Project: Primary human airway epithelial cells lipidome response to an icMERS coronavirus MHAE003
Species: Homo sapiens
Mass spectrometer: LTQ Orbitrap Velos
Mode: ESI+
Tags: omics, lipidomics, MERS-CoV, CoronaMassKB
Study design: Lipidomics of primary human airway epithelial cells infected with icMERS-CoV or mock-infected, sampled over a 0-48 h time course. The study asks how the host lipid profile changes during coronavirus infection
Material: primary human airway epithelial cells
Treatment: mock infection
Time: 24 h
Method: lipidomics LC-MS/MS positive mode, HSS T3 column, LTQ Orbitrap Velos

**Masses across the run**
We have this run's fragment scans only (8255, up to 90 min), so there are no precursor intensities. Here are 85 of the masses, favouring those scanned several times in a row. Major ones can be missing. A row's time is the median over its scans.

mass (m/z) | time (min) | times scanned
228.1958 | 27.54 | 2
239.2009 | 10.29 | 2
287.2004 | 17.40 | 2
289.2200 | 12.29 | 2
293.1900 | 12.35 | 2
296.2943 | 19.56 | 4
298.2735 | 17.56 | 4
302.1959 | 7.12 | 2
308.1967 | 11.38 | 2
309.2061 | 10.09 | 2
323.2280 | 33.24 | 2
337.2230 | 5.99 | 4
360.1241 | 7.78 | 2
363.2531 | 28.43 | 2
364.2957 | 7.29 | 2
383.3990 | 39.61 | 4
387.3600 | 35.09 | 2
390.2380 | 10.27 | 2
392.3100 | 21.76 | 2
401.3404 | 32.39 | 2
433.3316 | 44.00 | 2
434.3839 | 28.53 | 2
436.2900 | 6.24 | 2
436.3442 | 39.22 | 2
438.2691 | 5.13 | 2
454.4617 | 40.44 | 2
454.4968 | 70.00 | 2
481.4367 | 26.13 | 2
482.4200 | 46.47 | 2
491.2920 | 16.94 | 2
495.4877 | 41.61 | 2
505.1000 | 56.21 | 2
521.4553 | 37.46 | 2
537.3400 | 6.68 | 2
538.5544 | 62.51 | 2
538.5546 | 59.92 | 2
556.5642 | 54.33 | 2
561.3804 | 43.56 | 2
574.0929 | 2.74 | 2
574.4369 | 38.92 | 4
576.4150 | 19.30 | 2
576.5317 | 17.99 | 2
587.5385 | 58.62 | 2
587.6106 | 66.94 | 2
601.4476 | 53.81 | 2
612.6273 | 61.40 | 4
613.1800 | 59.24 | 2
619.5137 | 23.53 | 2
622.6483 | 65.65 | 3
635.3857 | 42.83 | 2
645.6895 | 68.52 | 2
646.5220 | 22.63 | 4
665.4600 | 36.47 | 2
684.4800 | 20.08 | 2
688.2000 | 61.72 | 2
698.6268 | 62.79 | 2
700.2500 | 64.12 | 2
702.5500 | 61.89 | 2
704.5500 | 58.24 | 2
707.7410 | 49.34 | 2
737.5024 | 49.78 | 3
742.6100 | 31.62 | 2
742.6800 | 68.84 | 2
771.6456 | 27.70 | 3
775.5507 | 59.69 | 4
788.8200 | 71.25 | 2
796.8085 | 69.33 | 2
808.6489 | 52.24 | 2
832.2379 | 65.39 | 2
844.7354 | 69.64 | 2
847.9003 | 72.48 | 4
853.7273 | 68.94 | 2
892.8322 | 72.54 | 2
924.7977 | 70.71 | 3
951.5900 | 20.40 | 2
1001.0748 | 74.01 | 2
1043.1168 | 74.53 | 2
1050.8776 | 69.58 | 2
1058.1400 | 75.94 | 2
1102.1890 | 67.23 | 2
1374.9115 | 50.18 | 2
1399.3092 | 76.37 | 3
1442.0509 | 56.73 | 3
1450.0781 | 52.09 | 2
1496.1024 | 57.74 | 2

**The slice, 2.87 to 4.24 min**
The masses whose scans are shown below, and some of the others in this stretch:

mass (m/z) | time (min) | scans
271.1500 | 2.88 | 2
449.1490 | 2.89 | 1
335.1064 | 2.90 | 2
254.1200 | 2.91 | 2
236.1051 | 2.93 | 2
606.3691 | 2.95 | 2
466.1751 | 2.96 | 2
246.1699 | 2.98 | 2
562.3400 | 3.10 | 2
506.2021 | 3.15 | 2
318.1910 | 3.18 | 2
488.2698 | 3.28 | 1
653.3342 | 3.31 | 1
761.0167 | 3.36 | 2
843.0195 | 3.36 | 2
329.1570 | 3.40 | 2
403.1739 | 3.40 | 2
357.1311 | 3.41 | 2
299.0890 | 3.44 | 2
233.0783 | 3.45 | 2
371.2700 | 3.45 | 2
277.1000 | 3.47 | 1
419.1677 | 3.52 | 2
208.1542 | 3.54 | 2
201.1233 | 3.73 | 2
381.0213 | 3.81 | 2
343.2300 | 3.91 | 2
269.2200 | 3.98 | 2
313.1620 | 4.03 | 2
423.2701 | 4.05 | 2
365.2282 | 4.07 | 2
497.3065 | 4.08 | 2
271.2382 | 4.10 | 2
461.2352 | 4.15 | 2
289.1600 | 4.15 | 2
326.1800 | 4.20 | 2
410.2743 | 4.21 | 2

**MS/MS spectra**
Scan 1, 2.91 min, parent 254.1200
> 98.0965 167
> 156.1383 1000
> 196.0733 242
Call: Tentative formulas, best first: C13H20NO2S+ 0.72. If right, neutral C13H19NO2S, [M+H]+. If C13H20NO2S+: fragment formulas: 156.1383 C9H18NO+, 98.0965 C6H12N+. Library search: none.

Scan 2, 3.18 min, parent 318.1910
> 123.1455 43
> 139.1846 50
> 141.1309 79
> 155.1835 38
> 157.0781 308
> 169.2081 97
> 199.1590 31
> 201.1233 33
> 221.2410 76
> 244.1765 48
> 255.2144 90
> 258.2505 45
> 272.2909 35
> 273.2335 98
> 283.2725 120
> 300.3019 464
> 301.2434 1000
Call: Composition C15H28NO6+; not identified further. This scan alone may not settle the call. Much of the strong signal is not assigned to this ion.

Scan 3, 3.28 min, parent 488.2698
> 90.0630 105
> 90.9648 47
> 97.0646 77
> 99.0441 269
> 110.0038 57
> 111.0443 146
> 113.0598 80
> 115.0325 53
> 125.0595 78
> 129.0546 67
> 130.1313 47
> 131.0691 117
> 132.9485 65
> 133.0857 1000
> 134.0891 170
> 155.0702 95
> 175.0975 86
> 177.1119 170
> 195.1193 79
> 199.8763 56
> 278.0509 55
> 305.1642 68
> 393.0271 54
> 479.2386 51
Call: Best ion formula, uncertain: C20H42NO12+.
Fragment ions: 97.0646 C6H9O+; 99.0441 C5H7O2+; 111.0443 C6H7O2+; 113.0598 C6H9O2+; 125.0595 C7H9O2+; 129.0546 C6H9O3+; 133.0857 C6H13O3+; 155.0702 C8H11O3+; 175.0975 C8H15O4+; 177.1119 C8H17O4+

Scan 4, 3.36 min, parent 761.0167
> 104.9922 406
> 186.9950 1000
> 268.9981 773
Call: Probably not a sample metabolite as such: salt cluster ion, C18H27O18Na10+.

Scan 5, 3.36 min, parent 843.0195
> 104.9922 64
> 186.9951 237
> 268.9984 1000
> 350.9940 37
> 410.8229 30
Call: Probably not a sample metabolite as such: salt cluster ion, C20H30O20Na11+.

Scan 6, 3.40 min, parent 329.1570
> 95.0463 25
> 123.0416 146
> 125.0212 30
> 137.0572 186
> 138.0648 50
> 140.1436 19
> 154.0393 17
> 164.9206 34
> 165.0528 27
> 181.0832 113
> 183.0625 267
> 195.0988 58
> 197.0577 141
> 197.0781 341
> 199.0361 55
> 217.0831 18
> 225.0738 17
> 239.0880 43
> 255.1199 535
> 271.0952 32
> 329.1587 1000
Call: Best ion formula, uncertain: C14H26NaO7+. This scan alone may not settle the call.
Fragment ions: 95.0463 C4H8NaO+; 123.0416 C5H8NaO2+; 125.0212 C4H6NaO3+; 137.0572 C6H10NaO2+ (loss of C8H16O5); 165.0528 C7H10NaO3+ (loss of C7H16O4); 181.0832 C8H14NaO3+ (loss of C6H12O4); 183.0625 C7H12NaO4+ (loss of C7H14O3); 195.0988 C9H16NaO3+ (loss of C5H10O4); 197.0781 C8H14NaO4+ (loss of C6H12O3); 239.0880 C10H16NaO5+ (loss of C4H10O2); 255.1199 C11H20NaO5+ (loss of C3H6O2); 329.1587 C14H26NaO7+ precursor

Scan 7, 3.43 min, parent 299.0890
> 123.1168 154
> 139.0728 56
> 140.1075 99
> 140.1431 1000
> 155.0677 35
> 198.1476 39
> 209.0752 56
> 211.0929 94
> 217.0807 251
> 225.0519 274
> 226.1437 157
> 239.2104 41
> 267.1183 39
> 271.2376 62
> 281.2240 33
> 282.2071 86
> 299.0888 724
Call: Fragments with one fitting formula: 140.1075 C8H14NO+. Formula: undetermined. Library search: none.

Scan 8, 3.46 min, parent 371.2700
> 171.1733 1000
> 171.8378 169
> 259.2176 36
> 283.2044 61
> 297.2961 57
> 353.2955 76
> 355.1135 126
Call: Tentative formulas, best first: C23H35N2O2+ 0.18. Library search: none.

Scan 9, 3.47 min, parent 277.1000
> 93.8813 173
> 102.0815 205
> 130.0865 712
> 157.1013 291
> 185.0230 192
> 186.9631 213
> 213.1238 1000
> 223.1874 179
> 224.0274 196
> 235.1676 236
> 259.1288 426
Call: Fragments with one fitting formula: 157.1013 C12H13+. Formula: undetermined. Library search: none.

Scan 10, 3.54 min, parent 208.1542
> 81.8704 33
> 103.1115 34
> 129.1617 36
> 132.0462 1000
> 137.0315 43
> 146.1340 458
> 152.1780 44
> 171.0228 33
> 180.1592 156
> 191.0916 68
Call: Composition C9H22NO4+; not identified further. This scan alone may not settle the call. Much of the strong signal is not assigned to this ion.

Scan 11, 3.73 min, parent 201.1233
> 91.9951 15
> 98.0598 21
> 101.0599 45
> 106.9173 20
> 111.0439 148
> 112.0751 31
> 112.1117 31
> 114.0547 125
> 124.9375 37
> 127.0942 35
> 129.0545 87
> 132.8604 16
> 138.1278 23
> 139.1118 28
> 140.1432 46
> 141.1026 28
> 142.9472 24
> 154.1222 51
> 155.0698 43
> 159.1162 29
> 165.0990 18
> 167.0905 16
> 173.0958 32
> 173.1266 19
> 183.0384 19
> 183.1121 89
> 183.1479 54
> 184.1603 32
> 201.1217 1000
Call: Losses from the precursor: H2O to 183.1121, C2H4O2 to 141.1026. Tentative formulas, best first: C9H17N2O3+ 0.86. If right, neutral C9H16N2O3, [M+H]+. If C9H17N2O3+: fragment formulas: 183.1121 C9H15N2O2+, 155.0698 C8H11O3+, 141.1026 C7H13N2O+, 129.0545 C6H9O3+, 114.0547 C5H8NO2+, 112.1117 C7H14N+, 112.0751 C6H10NO+, 111.0439 C6H7O2+, 101.0599 C5H9O2+, 98.0598 C5H8NO+. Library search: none.

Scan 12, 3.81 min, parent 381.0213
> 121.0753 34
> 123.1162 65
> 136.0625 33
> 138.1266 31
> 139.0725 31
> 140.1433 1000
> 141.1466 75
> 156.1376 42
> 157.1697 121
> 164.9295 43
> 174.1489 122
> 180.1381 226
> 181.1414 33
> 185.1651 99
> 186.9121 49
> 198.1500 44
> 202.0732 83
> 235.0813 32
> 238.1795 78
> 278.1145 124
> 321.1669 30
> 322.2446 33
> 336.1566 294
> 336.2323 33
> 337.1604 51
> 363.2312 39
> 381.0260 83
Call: Fragments with one fitting formula: 157.1697 C9H21N2+, 140.1433 C9H18N+, 123.1162 C9H15+. Formula: undetermined. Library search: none.

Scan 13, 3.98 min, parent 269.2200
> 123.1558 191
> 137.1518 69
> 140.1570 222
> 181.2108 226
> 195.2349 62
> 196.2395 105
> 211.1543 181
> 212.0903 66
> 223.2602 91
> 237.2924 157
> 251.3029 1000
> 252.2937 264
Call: Best ion formula, uncertain: C15H29N2O2+. This scan alone may not settle the call. Much of the strong signal is not assigned to this ion.

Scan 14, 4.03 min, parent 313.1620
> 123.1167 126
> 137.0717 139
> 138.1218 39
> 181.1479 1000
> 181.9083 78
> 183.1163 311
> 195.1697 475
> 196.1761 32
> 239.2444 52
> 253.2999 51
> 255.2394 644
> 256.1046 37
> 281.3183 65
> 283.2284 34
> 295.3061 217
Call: Best ion formula, uncertain: C14H26NaO6+. This scan alone may not settle the call. Much of the strong signal is not assigned to this ion.

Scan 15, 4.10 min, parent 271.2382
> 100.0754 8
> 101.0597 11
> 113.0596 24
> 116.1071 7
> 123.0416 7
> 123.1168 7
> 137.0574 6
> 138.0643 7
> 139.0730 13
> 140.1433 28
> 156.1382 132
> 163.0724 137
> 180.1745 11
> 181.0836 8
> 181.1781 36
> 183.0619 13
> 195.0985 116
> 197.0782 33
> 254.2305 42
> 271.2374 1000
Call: Fragments with one fitting formula: 140.1433 C9H18N+, 123.1168 C9H15+. Formula: undetermined. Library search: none.

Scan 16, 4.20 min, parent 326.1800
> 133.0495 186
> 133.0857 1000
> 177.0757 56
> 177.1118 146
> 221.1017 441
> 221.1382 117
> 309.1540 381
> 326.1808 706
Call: Tentatively 1,3,6,9,12,15,18-heptaoxacycloicosan-2-one, O=C1OCCOCCOCCOCCOCCOCCO1 (C13H24O8, [M+NH4]+).
Chance of each structure for C13H24O8 [M+NH4]+: 1,3,6,9,12,15,18-heptaoxacycloicosan-2-one, O=C1OCCOCCOCCOCCOCCOCCO1: 0.70; 1,4,7,10,13,16-hexaoxacyclooctadecane-2-carboxylic acid, O=C(O)C1COCCOCCOCCOCCOCCO1: 0.05; other: 0.25
Fragment ions: 133.0495 C5H9O4+ (loss of C8H19NO4); 133.0857 C6H13O3+ (loss of C7H15NO5); 177.0757 C7H13O5+ (loss of C6H15NO3); 177.1118 C8H17O4+ (loss of C5H11NO4); 221.1017 C9H17O6+ (loss of C4H11NO2); 221.1382 C10H21O5+ (loss of C3H7NO3); 309.1540 C13H25O8+ (loss of NH3); 326.1808 C13H28NO8+ precursor

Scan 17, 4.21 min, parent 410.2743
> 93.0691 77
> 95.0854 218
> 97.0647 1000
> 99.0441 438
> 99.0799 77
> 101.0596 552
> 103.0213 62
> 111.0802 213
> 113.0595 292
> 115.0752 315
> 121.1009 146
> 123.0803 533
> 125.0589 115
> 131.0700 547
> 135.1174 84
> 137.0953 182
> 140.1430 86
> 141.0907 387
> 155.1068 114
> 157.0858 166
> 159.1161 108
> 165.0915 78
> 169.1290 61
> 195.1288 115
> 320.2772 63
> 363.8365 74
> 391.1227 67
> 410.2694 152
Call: C19H40NO8+; most likely C19H36O8 as [M+NH4]+. No structure assigned.
Fragment ions: 93.0691 C7H9+; 95.0854 C7H11+; 97.0647 C6H9O+; 99.0441 C5H7O2+; 99.0799 C6H11O+; 101.0596 C5H9O2+; 111.0802 C7H11O+; 113.0595 C6H9O2+; 115.0752 C6H11O2+; 121.1009 C9H13+; 123.0803 C8H11O+; 125.0589 C7H9O2+; 131.0700 C6H11O3+; 135.1174 C10H15+; 137.0953 C9H13O+; 141.0907 C8H13O2+; 155.1068 C9H15O2+; 157.0858 C8H13O3+; 159.1161 C12H15+; 165.0915 C10H13O2+

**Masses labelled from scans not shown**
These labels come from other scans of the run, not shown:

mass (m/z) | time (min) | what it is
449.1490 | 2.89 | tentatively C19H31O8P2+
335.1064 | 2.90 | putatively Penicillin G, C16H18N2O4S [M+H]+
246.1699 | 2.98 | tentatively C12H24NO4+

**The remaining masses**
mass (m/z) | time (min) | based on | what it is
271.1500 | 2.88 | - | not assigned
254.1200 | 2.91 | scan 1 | not assigned
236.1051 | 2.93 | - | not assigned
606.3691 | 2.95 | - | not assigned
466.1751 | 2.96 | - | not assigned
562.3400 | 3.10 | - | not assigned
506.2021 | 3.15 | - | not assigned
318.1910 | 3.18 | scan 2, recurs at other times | probably C15H28NO6+ (the spectrum may be mixed) (perhaps background, or a peak's tail)
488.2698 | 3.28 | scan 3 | tentatively C20H42NO12+
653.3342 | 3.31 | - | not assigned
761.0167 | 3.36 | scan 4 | probably a salt cluster ion
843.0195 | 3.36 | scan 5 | probably a salt cluster ion
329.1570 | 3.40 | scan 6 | tentatively C14H26NaO7+
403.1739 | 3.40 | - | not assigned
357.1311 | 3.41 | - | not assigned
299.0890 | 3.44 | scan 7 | not assigned
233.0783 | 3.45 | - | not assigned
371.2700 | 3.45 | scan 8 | not assigned
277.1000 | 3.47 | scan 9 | not assigned
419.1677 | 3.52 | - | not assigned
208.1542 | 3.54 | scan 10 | probably C9H22NO4+ (the spectrum may be mixed)
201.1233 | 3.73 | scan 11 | not assigned
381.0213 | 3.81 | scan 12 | not assigned
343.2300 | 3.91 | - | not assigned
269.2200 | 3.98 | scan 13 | tentatively C15H29N2O2+ (the spectrum may be mixed)
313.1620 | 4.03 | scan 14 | tentatively C14H26NaO6+ (the spectrum may be mixed)
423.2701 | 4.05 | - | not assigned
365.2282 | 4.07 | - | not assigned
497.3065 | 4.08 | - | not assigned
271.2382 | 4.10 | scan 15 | not assigned
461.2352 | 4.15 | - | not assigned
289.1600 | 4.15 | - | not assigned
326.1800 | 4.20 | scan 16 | tentatively 1,3,6,9,12,15,18-heptaoxacycloicosan-2-one, C13H24O8 [M+NH4]+, usually a lab contaminant
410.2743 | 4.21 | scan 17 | probably C19H36O8 [M+NH4]+